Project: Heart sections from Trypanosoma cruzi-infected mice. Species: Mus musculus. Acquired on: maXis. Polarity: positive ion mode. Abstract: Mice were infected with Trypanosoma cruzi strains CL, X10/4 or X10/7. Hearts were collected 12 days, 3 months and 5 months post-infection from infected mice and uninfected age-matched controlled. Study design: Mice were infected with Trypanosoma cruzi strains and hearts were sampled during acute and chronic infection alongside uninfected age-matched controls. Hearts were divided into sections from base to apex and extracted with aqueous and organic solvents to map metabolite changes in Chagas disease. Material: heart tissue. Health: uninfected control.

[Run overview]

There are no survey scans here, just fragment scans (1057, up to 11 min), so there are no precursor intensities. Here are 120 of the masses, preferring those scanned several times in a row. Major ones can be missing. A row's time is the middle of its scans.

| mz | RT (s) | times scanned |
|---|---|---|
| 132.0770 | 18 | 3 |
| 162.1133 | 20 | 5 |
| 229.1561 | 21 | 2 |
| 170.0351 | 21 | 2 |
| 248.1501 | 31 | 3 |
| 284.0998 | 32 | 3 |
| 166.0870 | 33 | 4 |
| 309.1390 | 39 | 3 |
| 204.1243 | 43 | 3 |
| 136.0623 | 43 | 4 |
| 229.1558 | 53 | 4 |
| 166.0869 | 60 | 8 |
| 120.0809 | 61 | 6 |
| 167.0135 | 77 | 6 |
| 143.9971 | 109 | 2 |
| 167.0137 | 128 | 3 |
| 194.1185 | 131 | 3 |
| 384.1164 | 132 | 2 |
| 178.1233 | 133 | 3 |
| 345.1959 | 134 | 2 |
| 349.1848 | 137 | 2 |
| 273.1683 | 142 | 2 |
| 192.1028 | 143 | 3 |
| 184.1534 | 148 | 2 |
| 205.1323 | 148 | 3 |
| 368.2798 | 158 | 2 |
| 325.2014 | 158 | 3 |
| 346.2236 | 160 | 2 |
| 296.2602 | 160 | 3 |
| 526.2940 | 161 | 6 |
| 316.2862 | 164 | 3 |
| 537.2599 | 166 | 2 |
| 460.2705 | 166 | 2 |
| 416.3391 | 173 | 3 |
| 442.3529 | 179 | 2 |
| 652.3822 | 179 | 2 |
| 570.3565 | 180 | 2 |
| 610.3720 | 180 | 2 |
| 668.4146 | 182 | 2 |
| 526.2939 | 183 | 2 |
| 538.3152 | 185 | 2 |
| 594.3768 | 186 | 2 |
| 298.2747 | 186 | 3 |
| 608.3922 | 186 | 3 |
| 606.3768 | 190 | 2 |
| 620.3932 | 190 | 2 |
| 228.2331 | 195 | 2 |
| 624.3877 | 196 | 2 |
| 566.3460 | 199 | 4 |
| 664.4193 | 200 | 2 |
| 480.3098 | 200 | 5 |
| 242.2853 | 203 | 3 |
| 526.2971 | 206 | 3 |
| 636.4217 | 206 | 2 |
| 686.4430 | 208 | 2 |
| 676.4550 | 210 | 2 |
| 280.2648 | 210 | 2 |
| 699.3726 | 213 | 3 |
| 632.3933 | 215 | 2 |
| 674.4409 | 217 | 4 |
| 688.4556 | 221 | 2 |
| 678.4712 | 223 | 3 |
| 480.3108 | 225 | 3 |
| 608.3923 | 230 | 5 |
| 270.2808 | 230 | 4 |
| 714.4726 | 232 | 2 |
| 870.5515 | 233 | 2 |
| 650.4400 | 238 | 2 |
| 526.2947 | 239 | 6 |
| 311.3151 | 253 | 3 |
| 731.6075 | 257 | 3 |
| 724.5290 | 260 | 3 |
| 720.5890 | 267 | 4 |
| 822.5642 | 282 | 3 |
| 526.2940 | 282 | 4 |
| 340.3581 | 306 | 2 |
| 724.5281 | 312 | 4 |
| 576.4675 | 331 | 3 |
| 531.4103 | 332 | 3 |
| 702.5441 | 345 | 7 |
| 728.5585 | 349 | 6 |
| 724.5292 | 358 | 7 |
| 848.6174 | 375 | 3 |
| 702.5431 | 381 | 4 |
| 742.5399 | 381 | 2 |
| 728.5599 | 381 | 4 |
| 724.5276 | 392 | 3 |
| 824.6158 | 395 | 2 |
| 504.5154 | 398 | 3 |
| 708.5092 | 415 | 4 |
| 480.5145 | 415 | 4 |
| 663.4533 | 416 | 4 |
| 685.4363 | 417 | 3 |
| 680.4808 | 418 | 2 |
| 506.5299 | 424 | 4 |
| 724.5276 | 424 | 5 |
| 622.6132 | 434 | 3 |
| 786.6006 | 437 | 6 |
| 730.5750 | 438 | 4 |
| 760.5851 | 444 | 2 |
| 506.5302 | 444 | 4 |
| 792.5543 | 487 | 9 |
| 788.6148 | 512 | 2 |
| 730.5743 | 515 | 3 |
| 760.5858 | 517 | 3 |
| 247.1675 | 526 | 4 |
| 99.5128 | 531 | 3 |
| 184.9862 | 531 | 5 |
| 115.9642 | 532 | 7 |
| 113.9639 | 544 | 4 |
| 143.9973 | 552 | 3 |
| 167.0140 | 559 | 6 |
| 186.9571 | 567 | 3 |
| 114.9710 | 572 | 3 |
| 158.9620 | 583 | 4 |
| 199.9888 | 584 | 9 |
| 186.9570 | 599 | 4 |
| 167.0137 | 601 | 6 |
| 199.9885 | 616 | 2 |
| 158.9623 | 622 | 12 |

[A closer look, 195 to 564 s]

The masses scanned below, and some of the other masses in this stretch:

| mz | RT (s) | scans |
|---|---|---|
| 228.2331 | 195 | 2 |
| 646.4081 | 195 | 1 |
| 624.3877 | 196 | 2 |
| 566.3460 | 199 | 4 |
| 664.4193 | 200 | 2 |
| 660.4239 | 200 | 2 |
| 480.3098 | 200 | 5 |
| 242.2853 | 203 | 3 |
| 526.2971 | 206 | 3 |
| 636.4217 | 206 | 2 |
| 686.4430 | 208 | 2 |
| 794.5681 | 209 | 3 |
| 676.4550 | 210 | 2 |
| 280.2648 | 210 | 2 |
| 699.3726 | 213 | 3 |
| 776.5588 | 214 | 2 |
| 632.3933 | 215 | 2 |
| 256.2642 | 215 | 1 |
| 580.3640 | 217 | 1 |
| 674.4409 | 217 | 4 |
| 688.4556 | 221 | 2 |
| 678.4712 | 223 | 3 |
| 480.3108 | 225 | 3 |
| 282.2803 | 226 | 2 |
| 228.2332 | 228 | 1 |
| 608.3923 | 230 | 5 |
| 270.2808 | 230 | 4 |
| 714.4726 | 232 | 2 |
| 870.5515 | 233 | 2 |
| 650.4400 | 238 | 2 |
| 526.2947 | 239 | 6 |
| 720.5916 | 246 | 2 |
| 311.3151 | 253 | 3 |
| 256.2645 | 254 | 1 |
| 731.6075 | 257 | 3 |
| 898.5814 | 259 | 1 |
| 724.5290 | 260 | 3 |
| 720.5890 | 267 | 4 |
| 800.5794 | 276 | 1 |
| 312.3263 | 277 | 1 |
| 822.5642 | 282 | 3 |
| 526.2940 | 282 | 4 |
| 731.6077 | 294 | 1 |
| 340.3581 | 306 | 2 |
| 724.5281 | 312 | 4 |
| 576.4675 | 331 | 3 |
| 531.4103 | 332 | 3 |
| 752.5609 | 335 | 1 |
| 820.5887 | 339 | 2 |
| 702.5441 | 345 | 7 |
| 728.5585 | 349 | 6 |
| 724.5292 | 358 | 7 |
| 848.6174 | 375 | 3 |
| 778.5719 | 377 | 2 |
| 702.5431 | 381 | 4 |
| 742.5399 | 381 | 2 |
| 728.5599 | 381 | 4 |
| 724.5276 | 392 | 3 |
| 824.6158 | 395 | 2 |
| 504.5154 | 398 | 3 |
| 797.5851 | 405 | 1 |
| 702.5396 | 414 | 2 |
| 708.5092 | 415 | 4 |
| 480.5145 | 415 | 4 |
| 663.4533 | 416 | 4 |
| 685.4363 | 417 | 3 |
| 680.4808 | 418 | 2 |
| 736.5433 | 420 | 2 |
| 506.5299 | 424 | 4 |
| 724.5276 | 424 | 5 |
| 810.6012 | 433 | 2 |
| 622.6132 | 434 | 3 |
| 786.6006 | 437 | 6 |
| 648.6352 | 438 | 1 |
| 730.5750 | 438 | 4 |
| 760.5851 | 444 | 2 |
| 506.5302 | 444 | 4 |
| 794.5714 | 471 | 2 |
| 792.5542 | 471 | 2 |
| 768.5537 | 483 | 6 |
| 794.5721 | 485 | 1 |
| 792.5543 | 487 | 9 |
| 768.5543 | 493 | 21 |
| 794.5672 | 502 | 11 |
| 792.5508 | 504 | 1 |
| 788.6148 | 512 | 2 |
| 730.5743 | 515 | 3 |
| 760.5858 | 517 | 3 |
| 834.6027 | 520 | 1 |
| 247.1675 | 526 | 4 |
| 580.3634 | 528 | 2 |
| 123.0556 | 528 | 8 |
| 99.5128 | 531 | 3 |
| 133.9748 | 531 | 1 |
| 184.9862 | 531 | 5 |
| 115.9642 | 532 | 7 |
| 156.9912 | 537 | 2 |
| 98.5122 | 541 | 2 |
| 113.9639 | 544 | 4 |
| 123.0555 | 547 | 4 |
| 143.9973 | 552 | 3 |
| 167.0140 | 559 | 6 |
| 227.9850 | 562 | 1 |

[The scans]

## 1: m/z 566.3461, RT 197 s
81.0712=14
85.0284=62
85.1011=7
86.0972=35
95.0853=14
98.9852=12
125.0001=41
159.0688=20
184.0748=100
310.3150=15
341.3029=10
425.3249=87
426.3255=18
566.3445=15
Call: Composition C27H53NO9P+; not identified further. (p = 0.95). Likely class: Glycerophospholipids.
Fragment ions:
- m/z 81.0712 C6H9+
- m/z 85.0284 C4H5O2+
- m/z 85.1011 C6H13+
- m/z 86.0972 C5H12N+
- m/z 95.0853 C7H11+
- m/z 98.9852 H4O4P+
- m/z 341.3029 C21H41O3+
- m/z 425.3249 C25H45O5+
- m/z 566.3445 C27H53NO9P+ precursor

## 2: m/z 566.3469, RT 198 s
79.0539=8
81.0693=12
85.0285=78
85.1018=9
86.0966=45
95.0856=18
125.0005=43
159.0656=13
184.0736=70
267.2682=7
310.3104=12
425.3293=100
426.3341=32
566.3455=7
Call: Composition C27H53NO9P+; not identified further. (p = 0.95). Likely class: Glycerophospholipids.
Fragment ions:
- m/z 79.0539 C6H7+
- m/z 81.0693 C6H9+
- m/z 85.0285 C4H5O2+
- m/z 85.1018 C6H13+
- m/z 86.0966 C5H12N+
- m/z 95.0856 C7H11+
- m/z 159.0656 C7H11O4+
- m/z 267.2682 C18H35O+
- m/z 310.3104 C20H40NO+
- m/z 425.3293 C25H45O5+
- m/z 566.3455 C27H53NO9P+ precursor

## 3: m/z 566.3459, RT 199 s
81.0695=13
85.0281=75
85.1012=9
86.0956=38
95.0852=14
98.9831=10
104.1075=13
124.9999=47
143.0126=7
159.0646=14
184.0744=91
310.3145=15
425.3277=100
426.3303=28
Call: Composition C27H53NO9P+; not identified further. (p = 0.95). Likely class: Glycerophospholipids.
Fragment ions:
- m/z 81.0695 C6H9+
- m/z 85.0281 C4H5O2+
- m/z 85.1012 C6H13+
- m/z 86.0956 C5H12N+
- m/z 95.0852 C7H11+
- m/z 98.9831 H4O4P+
- m/z 104.1075 C5H14NO+
- m/z 159.0646 C7H11O4+
- m/z 425.3277 C25H45O5+

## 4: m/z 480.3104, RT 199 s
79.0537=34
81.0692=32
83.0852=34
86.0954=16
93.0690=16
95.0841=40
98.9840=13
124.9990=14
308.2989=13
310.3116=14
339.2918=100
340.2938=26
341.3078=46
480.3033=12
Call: Composition C23H47NO7P+; not identified further. (p = 0.99). Likely class: Glycerophospholipids.
Fragment ions:
- m/z 79.0537 C6H7+
- m/z 81.0692 C6H9+
- m/z 83.0852 C6H11+
- m/z 86.0954 C5H12N+
- m/z 93.0690 C7H9+
- m/z 95.0841 C7H11+
- m/z 98.9840 H4O4P+
- m/z 310.3116 C20H40NO+
- m/z 339.2918 C21H39O3+
- m/z 341.3078 C21H41O3+
- m/z 480.3033 C23H47NO7P+ precursor

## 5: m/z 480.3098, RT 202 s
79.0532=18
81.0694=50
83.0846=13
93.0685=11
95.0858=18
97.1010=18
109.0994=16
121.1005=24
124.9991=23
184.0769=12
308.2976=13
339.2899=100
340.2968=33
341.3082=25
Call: Composition C23H47NO7P+; not identified further. (p = 0.99). Likely class: Glycerophospholipids.
Fragment ions:
- m/z 79.0532 C6H7+
- m/z 81.0694 C6H9+
- m/z 83.0846 C6H11+
- m/z 93.0685 C7H9+
- m/z 95.0858 C7H11+
- m/z 97.1010 C7H13+
- m/z 109.0994 C8H13+
- m/z 121.1005 C9H13+
- m/z 308.2976 C20H38NO+
- m/z 339.2899 C21H39O3+
- m/z 341.3082 C21H41O3+

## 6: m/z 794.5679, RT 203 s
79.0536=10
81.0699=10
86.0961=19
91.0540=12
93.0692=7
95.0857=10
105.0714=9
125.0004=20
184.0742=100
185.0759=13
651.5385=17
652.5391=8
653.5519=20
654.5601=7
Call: Composition C45H81NO8P+; not identified further. (p = 0.99). Likely class: Glycerophospholipids.
Fragment ions:
- m/z 79.0536 C6H7+
- m/z 81.0699 C6H9+
- m/z 86.0961 C5H12N+
- m/z 91.0540 C7H7+
- m/z 93.0692 C7H9+
- m/z 95.0857 C7H11+
- m/z 105.0714 C8H9+
- m/z 653.5519 C43H73O4+

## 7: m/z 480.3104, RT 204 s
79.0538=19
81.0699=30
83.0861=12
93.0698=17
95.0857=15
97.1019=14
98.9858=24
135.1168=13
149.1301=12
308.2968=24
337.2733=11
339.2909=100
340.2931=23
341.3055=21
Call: Fragments are those of a lysophosphatidylethanolamine. Mass fits LPE 18:1, C23H46NO7P, as [M+H]+. The chain is known only by its carbons and double bonds.
Fragment ions:
- m/z 79.0538 C6H7+
- m/z 81.0699 C6H9+
- m/z 83.0861 C6H11+
- m/z 93.0698 C7H9+
- m/z 95.0857 C7H11+
- m/z 97.1019 C7H13+
- m/z 98.9858 H4O4P+
- m/z 135.1168 C10H15+
- m/z 308.2968 C20H38NO+
- m/z 337.2733 C21H37O3+
- m/z 339.2909 C21H39O3+
- m/z 341.3055 C21H41O3+

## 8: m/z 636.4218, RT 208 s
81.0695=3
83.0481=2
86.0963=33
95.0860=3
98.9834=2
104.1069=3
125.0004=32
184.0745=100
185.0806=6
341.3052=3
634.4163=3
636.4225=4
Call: Composition C32H63NO9P+; not identified further. (p = 0.99). Likely class: Glycerophospholipids.
Fragment ions:
- m/z 86.0963 C5H12N+

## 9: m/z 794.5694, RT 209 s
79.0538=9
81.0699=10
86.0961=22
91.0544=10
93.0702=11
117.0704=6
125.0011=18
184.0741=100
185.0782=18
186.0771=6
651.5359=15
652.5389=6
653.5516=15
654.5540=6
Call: Composition C45H81NO8P+; not identified further. (p = 0.99). Likely class: Glycerophospholipids.
Fragment ions:
- m/z 79.0538 C6H7+
- m/z 81.0699 C6H9+
- m/z 86.0961 C5H12N+
- m/z 91.0544 C7H7+
- m/z 93.0702 C7H9+
- m/z 117.0704 C9H9+
- m/z 653.5516 C43H73O4+

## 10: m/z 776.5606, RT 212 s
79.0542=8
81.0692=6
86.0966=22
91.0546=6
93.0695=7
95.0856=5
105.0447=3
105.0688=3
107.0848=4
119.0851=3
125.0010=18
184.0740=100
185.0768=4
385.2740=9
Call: Composition C45H79NO7P+; not identified further. (p = 0.98). Likely class: Glycerophospholipids.
Fragment ions:
- m/z 79.0542 C6H7+
- m/z 81.0692 C6H9+
- m/z 86.0966 C5H12N+
- m/z 91.0546 C7H7+
- m/z 93.0695 C7H9+
- m/z 95.0856 C7H11+
- m/z 107.0848 C8H11+

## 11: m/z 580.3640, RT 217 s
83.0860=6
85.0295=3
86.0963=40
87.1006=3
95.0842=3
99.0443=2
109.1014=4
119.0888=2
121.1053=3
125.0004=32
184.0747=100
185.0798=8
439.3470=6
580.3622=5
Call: Composition C28H55NO9P+; not identified further. (p = 0.99). Likely class: Glycerophospholipids.
Fragment ions:
- m/z 83.0860 C6H11+
- m/z 86.0963 C5H12N+
- m/z 580.3622 C28H55NO9P+ precursor

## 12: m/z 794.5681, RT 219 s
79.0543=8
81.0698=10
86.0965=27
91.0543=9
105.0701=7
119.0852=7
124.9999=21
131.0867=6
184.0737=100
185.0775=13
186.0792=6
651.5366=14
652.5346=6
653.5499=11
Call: Composition C45H81NO8P+; not identified further. (p = 0.99). Likely class: Glycerophospholipids.
Fragment ions:
- m/z 79.0543 C6H7+
- m/z 81.0698 C6H9+
- m/z 86.0965 C5H12N+
- m/z 91.0543 C7H7+
- m/z 105.0701 C8H9+
- m/z 119.0852 C9H11+
- m/z 131.0867 C10H11+
- m/z 653.5499 C43H73O4+

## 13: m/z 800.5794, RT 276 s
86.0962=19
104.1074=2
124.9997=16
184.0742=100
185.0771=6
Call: Ion formula probably C44H83NO9P+. (p = 0.88). Likely class: Glycerophospholipids.
Fragment ions:
- m/z 86.0962 C5H12N+

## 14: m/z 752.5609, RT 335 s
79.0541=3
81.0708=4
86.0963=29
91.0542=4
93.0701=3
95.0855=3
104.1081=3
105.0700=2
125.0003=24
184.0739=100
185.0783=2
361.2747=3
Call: Composition C43H79NO7P+; not identified further. (p = 0.99). Likely class: Glycerophospholipids.
Fragment ions:
- m/z 81.0708 C6H9+
- m/z 86.0963 C5H12N+

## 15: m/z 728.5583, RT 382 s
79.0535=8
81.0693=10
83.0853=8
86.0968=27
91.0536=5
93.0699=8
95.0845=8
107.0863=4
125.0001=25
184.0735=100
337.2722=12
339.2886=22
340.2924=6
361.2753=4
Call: Ion formula probably C41H79NO7P+. (p = 0.88). Likely class: Glycerophospholipids.
Fragment ions:
- m/z 79.0535 C6H7+
- m/z 81.0693 C6H9+
- m/z 83.0853 C6H11+
- m/z 86.0968 C5H12N+
- m/z 91.0536 C7H7+
- m/z 93.0699 C7H9+
- m/z 95.0845 C7H11+
- m/z 107.0863 C8H11+
- m/z 337.2722 C21H37O3+
- m/z 339.2886 C21H39O3+

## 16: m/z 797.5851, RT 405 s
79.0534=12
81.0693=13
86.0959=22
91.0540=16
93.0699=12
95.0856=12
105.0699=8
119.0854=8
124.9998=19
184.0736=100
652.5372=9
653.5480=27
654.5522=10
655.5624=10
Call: Small ions: 86.0959 C5H12N+.

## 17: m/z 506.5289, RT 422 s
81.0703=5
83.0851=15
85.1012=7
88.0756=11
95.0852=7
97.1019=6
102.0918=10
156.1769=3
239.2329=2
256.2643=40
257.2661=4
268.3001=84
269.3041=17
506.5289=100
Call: Composition C34H68NO+; not identified further. (p = 1.00). Likely class: Fatty Acyls.
Fragment ions:
- m/z 81.0703 C6H9+
- m/z 83.0851 C6H11+
- m/z 85.1012 C6H13+
- m/z 88.0756 C4H10NO+
- m/z 95.0852 C7H11+
- m/z 97.1019 C7H13+
- m/z 102.0918 C5H12NO+
- m/z 256.2643 C16H34NO+
- m/z 268.3001 C18H38N+
- m/z 506.5289 C34H68NO+ precursor

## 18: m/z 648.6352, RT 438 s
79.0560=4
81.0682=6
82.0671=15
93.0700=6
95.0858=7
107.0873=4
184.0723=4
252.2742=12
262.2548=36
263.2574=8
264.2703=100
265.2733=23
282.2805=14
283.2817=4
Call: Ion C42H82NO3+, likely [M+H]+ of C42H81NO3; structure open. (p = 0.97). Likely class: Sphingolipids.
Fragment ions:
- m/z 79.0560 C6H7+
- m/z 81.0682 C6H9+
- m/z 93.0700 C7H9+
- m/z 95.0858 C7H11+
- m/z 107.0873 C8H11+
- m/z 262.2548 C18H32N+
- m/z 264.2703 C18H34N+
- m/z 282.2805 C18H36NO+

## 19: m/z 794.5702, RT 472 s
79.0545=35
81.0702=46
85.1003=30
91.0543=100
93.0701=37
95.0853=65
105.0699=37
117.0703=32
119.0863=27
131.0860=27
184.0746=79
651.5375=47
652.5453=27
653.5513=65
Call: Composition C45H81NO8P+; not identified further. (p = 0.96). Likely class: Glycerophospholipids. This scan alone may not settle the call.
Fragment ions:
- m/z 79.0545 C6H7+
- m/z 81.0702 C6H9+
- m/z 85.1003 C6H13+
- m/z 91.0543 C7H7+
- m/z 93.0701 C7H9+
- m/z 95.0853 C7H11+
- m/z 105.0699 C8H9+
- m/z 117.0703 C9H9+
- m/z 119.0863 C9H11+
- m/z 131.0860 C10H11+
- m/z 653.5513 C43H73O4+

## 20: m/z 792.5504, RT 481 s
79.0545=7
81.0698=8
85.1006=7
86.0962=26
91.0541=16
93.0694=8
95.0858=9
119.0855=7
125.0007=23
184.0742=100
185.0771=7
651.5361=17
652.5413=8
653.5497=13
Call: Ion formula probably C45H79NO8P+. (p = 0.90). Likely class: Glycerophospholipids. This scan alone may not settle the call.
Fragment ions:
- m/z 79.0545 C6H7+
- m/z 81.0698 C6H9+
- m/z 85.1006 C6H13+
- m/z 86.0962 C5H12N+
- m/z 91.0541 C7H7+
- m/z 93.0694 C7H9+
- m/z 95.0858 C7H11+
- m/z 119.0855 C9H11+
- m/z 651.5361 C43H71O4+

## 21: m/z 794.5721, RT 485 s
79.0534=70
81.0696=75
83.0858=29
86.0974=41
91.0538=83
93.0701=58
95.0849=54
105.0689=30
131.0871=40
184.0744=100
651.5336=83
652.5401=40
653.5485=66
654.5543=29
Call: Composition C45H81NO8P+; not identified further. (p = 0.99). Likely class: Glycerophospholipids.
Fragment ions:
- m/z 79.0534 C6H7+
- m/z 81.0696 C6H9+
- m/z 83.0858 C6H11+
- m/z 86.0974 C5H12N+
- m/z 91.0538 C7H7+
- m/z 93.0701 C7H9+
- m/z 95.0849 C7H11+
- m/z 105.0689 C8H9+
- m/z 131.0871 C10H11+
- m/z 652.5401 C39H75NO4P+

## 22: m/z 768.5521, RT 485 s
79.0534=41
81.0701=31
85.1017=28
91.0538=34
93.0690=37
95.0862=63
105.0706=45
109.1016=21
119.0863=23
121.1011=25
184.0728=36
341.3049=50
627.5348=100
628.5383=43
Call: Composition C43H79NO8P+; not identified further. (p = 0.97). Likely class: Glycerophospholipids.
Fragment ions:
- m/z 79.0534 C6H7+
- m/z 81.0701 C6H9+
- m/z 85.1017 C6H13+
- m/z 91.0538 C7H7+
- m/z 93.0690 C7H9+
- m/z 95.0862 C7H11+
- m/z 105.0706 C8H9+
- m/z 109.1016 C8H13+
- m/z 119.0863 C9H11+
- m/z 121.1011 C9H13+
- m/z 341.3049 C21H41O3+
- m/z 627.5348 C41H71O4+

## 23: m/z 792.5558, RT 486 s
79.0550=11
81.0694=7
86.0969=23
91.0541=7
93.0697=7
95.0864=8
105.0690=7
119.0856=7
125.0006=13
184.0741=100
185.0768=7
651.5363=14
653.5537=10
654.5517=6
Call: Formula only (level 4): ion C45H79NO8P+; adduct uncertain.
Fragment ions:
- m/z 79.0550 C6H7+
- m/z 81.0694 C6H9+
- m/z 86.0969 C5H12N+
- m/z 91.0541 C7H7+
- m/z 93.0697 C7H9+
- m/z 95.0864 C7H11+
- m/z 105.0690 C8H9+
- m/z 119.0856 C9H11+
- m/z 651.5363 C43H71O4+
- m/z 653.5537 C43H73O4+

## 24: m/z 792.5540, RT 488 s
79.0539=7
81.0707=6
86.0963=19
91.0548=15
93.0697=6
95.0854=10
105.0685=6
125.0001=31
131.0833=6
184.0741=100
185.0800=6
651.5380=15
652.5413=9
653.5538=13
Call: Formula only (level 4): ion C45H79NO8P+; adduct uncertain.
Fragment ions:
- m/z 79.0539 C6H7+
- m/z 81.0707 C6H9+
- m/z 86.0963 C5H12N+
- m/z 91.0548 C7H7+
- m/z 93.0697 C7H9+
- m/z 95.0854 C7H11+
- m/z 105.0685 C8H9+
- m/z 651.5380 C43H71O4+
- m/z 652.5413 C39H75NO4P+
- m/z 653.5538 C43H73O4+

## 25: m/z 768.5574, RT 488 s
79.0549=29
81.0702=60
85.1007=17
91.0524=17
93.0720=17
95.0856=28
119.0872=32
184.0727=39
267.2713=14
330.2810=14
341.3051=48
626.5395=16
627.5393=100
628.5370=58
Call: Composition C43H79NO8P+; not identified further. (p = 0.99). Likely class: Glycerophospholipids.
Fragment ions:
- m/z 79.0549 C6H7+
- m/z 81.0702 C6H9+
- m/z 85.1007 C6H13+
- m/z 91.0524 C7H7+
- m/z 95.0856 C7H11+
- m/z 119.0872 C9H11+
- m/z 267.2713 C18H35O+
- m/z 330.2810 C22H36NO+
- m/z 341.3051 C21H41O3+
- m/z 627.5393 C41H71O4+

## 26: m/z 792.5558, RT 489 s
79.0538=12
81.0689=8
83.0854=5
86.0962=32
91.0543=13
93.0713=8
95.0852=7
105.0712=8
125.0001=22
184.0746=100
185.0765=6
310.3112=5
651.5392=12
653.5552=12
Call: Level 4: C45H79NO8P+.
Fragment ions:
- m/z 79.0538 C6H7+
- m/z 81.0689 C6H9+
- m/z 83.0854 C6H11+
- m/z 86.0962 C5H12N+
- m/z 91.0543 C7H7+
- m/z 93.0713 C7H9+
- m/z 95.0852 C7H11+
- m/z 105.0712 C8H9+
- m/z 310.3112 C20H40NO+
- m/z 651.5392 C43H71O4+
- m/z 653.5552 C43H73O4+

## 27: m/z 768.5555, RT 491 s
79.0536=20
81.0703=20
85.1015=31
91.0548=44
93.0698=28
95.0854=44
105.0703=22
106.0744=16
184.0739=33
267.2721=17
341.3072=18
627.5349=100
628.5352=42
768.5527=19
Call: Composition C43H79NO8P+; not identified further. (p = 0.99). Likely class: Glycerophospholipids.
Fragment ions:
- m/z 79.0536 C6H7+
- m/z 81.0703 C6H9+
- m/z 85.1015 C6H13+
- m/z 91.0548 C7H7+
- m/z 93.0698 C7H9+
- m/z 95.0854 C7H11+
- m/z 105.0703 C8H9+
- m/z 341.3072 C21H41O3+
- m/z 627.5349 C41H71O4+
- m/z 768.5527 C43H79NO8P+ precursor

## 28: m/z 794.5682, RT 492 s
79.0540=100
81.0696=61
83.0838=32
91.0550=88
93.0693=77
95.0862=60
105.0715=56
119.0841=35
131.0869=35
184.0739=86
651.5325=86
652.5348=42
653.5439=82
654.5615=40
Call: Composition C45H81NO8P+; not identified further. (p = 1.00). Likely class: Glycerophospholipids.
Fragment ions:
- m/z 79.0540 C6H7+
- m/z 81.0696 C6H9+
- m/z 83.0838 C6H11+
- m/z 91.0550 C7H7+
- m/z 93.0693 C7H9+
- m/z 95.0862 C7H11+
- m/z 105.0715 C8H9+
- m/z 119.0841 C9H11+
- m/z 131.0869 C10H11+

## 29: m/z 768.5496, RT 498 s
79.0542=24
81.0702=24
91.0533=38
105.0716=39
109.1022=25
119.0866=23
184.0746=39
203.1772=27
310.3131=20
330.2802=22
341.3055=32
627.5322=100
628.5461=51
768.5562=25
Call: Ion formula probably C43H79NO8P+. (p = 0.83). Likely class: Glycerophospholipids.
Fragment ions:
- m/z 79.0542 C6H7+
- m/z 81.0702 C6H9+
- m/z 91.0533 C7H7+
- m/z 105.0716 C8H9+
- m/z 109.1022 C8H13+
- m/z 119.0866 C9H11+
- m/z 203.1772 C15H23+
- m/z 310.3131 C20H40NO+
- m/z 330.2802 C22H36NO+
- m/z 341.3055 C21H41O3+
- m/z 627.5322 C41H71O4+
- m/z 768.5562 C43H79NO8P+ precursor

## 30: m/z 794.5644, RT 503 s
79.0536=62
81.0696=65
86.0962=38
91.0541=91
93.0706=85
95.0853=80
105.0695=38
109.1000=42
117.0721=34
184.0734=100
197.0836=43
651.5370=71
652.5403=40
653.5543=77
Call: Likely the lipid PE 40:5 (C45H80NO8P, [M+H]+). (p = 0.75).
Fragment ions:
- m/z 79.0536 C6H7+
- m/z 81.0696 C6H9+
- m/z 86.0962 C5H12N+
- m/z 91.0541 C7H7+
- m/z 93.0706 C7H9+
- m/z 95.0853 C7H11+
- m/z 105.0695 C8H9+
- m/z 109.1000 C8H13+
- m/z 652.5403 C39H75NO4P+
- m/z 653.5543 C43H73O4+

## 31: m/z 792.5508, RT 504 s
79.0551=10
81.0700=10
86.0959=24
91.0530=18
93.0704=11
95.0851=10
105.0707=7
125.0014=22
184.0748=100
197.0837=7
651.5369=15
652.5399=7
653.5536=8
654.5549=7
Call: Ion formula probably C43H80NNaO8P+. Another ion of the same compound would help confirm this. (p = 0.54).
Fragment ions:
- m/z 79.0551 C6H7+
- m/z 81.0700 C6H9+
- m/z 86.0959 C5H12N+
- m/z 93.0704 C7H9+
- m/z 95.0851 C7H11+
- m/z 105.0707 C8H9+

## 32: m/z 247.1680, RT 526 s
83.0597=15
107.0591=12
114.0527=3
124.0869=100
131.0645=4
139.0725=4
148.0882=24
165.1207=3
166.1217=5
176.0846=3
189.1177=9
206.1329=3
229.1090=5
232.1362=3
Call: Ion formula probably C12H19N6+. (p = 0.74).
Fragment ions:
- m/z 83.0597 C4H7N2+
- m/z 107.0591 C6H7N2+
- m/z 124.0869 C6H10N3+
- m/z 148.0882 C8H10N3+ loss of C4H9N3

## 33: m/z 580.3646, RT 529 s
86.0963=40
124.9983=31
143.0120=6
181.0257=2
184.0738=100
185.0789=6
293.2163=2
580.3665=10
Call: Ion C28H55NO9P+, likely [M+H]+ of C28H54NO9P; structure open. (p = 0.81). Likely class: Glycerophospholipids. This scan alone may not settle the call.
Fragment ions:
- m/z 86.0963 C5H12N+
- m/z 580.3665 C28H55NO9P+ precursor

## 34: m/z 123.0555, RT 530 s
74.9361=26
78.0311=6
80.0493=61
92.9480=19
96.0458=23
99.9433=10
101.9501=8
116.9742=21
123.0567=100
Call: Ion C6H7N2O+, likely [M+H]+ of C6H6N2O; structure open. This scan alone may not settle the call. (p = 0.88).
Fragment ions:
- m/z 80.0493 C5H6N+ loss of HNCO
- m/z 96.0458 C5H6NO+ loss of HCN
- m/z 123.0567 C6H7N2O+ precursor
Ranked candidates for C6H6N2O [M+H]+:
- Nicotinamide, NC(=O)c1cccnc1: 0.30
- 4H-pyrrolo[1,2-e][1,2,5]oxadiazine, C1=NOc2cccn2C1: 0.03
- 1H-1,5-diazocin-2-one, O=C1C=CN=CC=CN1: 0.03
- none of these: 0.64

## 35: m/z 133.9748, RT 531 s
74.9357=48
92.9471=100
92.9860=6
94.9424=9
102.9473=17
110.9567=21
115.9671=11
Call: Reads as inorganic or metal-containing ion. (p = 0.80)

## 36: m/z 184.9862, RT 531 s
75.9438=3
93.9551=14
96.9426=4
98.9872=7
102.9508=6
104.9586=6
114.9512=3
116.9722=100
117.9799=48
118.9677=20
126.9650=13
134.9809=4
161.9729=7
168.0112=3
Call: Reads as inorganic or metal-containing ion. (p = 0.80)

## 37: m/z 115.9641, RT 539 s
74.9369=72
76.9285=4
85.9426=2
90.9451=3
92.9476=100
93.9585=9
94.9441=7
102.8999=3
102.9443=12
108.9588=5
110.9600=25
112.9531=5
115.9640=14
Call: Reads as inorganic or metal-containing ion. (p = 0.80)

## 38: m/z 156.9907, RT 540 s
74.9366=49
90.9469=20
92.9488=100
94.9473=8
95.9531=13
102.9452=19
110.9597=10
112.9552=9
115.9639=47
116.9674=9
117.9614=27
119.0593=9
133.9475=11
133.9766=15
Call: Reads as inorganic or metal-containing ion. (p = 0.80)

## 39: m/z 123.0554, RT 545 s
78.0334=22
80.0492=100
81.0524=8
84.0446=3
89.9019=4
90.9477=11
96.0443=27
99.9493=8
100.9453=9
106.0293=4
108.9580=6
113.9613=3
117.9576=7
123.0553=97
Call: [M+H]+ of C6H6N2O, probably Nicotinamide, NC(=O)c1cccnc1. (p = 0.89). Likely class: Pyridines and derivatives. This scan alone may not settle the call.
Fragment ions:
- m/z 78.0334 C5H4N+ loss of CH3NO
- m/z 80.0492 C5H6N+ loss of HNCO
- m/z 96.0443 C5H6NO+ loss of HCN
- m/z 106.0293 C6H4NO+ loss of NH3
- m/z 123.0553 C6H7N2O+ precursor
Ranked candidates for C6H6N2O [M+H]+:
- Nicotinamide, NC(=O)c1cccnc1: 0.89
- none of these: 0.11

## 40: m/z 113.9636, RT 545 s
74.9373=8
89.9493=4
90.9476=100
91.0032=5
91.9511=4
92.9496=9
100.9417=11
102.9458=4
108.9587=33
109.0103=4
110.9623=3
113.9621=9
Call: Reads as inorganic or metal-containing ion. (p = 0.80)

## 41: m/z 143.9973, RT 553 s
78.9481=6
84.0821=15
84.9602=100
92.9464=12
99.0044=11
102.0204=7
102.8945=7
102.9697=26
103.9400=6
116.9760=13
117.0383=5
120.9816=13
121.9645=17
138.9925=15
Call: Reads as inorganic or metal-containing ion. This scan alone may not settle the call. (p = 0.74)

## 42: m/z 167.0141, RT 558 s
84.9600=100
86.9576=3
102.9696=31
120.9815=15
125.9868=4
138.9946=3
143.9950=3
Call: Reads as inorganic or metal-containing ion. (p = 0.80)

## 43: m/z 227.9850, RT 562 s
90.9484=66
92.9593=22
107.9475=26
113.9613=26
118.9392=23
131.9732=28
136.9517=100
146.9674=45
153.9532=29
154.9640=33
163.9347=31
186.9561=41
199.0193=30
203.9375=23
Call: Reads as inorganic or metal-containing ion. This scan alone may not settle the call. (p = 0.77)

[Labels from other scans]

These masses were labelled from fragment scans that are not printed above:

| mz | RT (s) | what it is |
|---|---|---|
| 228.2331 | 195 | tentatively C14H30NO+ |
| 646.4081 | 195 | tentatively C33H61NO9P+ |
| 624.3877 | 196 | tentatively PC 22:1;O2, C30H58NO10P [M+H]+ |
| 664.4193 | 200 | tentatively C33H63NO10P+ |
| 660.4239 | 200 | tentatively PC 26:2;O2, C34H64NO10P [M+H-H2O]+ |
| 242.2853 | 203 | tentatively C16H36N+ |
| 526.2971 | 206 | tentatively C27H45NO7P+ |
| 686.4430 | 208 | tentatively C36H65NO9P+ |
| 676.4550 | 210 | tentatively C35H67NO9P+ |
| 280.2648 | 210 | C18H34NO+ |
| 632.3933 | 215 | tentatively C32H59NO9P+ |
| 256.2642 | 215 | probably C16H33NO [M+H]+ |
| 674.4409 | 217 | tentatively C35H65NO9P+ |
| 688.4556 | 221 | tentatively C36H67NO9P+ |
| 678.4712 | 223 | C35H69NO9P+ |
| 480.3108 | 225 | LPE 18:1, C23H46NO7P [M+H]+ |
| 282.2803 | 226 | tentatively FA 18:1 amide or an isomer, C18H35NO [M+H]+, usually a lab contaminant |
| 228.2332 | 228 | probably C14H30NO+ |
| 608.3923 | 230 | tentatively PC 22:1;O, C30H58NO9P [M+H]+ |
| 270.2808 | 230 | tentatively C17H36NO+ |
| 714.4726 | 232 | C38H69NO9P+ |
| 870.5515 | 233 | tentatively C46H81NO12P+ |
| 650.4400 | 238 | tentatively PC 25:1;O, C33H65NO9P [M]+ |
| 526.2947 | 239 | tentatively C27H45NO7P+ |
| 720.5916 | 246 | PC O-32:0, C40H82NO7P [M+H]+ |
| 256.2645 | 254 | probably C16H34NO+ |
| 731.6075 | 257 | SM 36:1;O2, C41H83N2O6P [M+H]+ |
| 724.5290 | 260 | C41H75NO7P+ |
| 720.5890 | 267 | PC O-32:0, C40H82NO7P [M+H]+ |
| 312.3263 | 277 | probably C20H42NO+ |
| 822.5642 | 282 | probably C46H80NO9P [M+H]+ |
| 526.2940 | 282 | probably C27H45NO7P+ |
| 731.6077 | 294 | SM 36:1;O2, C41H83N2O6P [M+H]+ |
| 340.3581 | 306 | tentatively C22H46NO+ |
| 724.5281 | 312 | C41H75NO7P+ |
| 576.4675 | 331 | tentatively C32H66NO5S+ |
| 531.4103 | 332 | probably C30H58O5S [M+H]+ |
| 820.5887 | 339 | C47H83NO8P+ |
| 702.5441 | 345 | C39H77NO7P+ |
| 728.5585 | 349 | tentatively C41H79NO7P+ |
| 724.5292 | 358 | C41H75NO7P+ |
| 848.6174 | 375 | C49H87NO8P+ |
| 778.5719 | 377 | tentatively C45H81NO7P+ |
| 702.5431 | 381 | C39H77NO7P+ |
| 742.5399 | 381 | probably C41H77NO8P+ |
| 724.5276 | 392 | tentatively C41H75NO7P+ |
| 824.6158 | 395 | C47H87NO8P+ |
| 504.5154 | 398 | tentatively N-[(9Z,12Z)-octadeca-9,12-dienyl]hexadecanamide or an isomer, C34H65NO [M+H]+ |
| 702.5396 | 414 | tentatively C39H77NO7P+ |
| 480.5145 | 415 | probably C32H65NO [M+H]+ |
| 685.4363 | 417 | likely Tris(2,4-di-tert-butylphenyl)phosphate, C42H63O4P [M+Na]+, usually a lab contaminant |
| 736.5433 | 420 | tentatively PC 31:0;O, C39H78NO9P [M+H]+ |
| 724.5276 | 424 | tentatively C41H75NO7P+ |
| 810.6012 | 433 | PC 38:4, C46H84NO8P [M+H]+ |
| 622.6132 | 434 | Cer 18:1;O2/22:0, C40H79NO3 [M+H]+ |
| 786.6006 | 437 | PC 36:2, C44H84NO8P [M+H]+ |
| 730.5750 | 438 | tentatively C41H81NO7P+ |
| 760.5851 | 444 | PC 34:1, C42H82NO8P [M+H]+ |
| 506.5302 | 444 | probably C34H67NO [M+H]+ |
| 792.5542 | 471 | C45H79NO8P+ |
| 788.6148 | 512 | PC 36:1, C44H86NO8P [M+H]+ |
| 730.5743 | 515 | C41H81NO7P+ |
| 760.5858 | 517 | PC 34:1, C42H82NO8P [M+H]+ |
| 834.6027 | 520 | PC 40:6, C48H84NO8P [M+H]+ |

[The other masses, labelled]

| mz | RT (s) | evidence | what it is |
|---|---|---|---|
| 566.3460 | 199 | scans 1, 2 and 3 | C27H53NO9P+ |
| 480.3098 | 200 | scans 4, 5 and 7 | LPE 18:1, C23H46NO7P [M+H]+ |
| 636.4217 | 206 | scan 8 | C32H63NO9P+ |
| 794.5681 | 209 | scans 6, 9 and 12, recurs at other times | C45H81NO8P+ (perhaps background, or a peak's tail) |
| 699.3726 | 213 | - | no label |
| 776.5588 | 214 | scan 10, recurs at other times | C45H79NO7P+ (perhaps background, or a peak's tail) |
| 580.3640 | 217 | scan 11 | C28H55NO9P+ |
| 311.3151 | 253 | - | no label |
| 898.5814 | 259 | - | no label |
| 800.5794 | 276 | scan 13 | tentatively C44H83NO9P+ |
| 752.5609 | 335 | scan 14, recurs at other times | C43H79NO7P+ (perhaps background, or a peak's tail) |
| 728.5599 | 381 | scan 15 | tentatively C41H79NO7P+ |
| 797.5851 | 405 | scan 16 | no label |
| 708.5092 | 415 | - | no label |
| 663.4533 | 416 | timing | probably [M+H]+ of the molecule that gives 685.4363 (likely Tris(2,4-di-tert-butylphenyl)phosphate), usually a lab contaminant |
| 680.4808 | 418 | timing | probably [M+NH4]+ of the molecule that gives 685.4363 (likely Tris(2,4-di-tert-butylphenyl)phosphate), usually a lab contaminant |
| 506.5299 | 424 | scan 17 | C34H68NO+ |
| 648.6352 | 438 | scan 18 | probably C42H81NO3 [M+H]+ |
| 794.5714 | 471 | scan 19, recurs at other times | probably C45H81NO8P+ (perhaps background, or a peak's tail) |
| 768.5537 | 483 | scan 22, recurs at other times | C43H79NO8P+ (perhaps background, or a peak's tail) |
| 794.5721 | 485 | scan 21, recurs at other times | C45H81NO8P+ (perhaps background, or a peak's tail) |
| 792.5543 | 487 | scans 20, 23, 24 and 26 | tentatively C45H79NO8P+ |
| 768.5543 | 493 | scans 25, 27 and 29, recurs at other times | C43H79NO8P+ (perhaps background, or a peak's tail) |
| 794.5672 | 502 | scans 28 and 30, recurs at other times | likely PE 40:5, C45H80NO8P [M+H]+ (perhaps background, or a peak's tail) |
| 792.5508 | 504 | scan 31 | tentatively C43H80NNaO8P+ |
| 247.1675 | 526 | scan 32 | tentatively C12H19N6+ |
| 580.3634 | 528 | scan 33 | probably C28H54NO9P [M+H]+ |
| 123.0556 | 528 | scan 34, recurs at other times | probably C6H6N2O [M+H]+ (perhaps background, or a peak's tail) |
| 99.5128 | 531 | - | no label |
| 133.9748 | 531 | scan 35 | probably an inorganic or metal-containing ion |
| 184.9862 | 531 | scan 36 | probably an inorganic or metal-containing ion |
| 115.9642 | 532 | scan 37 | probably an inorganic or metal-containing ion |
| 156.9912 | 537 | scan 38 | probably an inorganic or metal-containing ion |
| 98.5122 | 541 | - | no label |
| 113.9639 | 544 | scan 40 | probably an inorganic or metal-containing ion |
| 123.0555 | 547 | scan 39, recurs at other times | likely Nicotinamide, C6H6N2O [M+H]+ (perhaps background, or a peak's tail) |
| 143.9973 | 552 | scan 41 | probably an inorganic or metal-containing ion |
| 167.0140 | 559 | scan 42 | probably an inorganic or metal-containing ion |
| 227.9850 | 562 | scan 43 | probably an inorganic or metal-containing ion |

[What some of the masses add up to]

- At 417 s, 3 masses probably come from one molecule, likely Tris(2,4-di-tert-butylphenyl)phosphate (C42H63O4P), usually a lab contaminant: 685.4363 [M+Na]+, 663.4533 [M+H]+ and 680.4808 [M+NH4]+.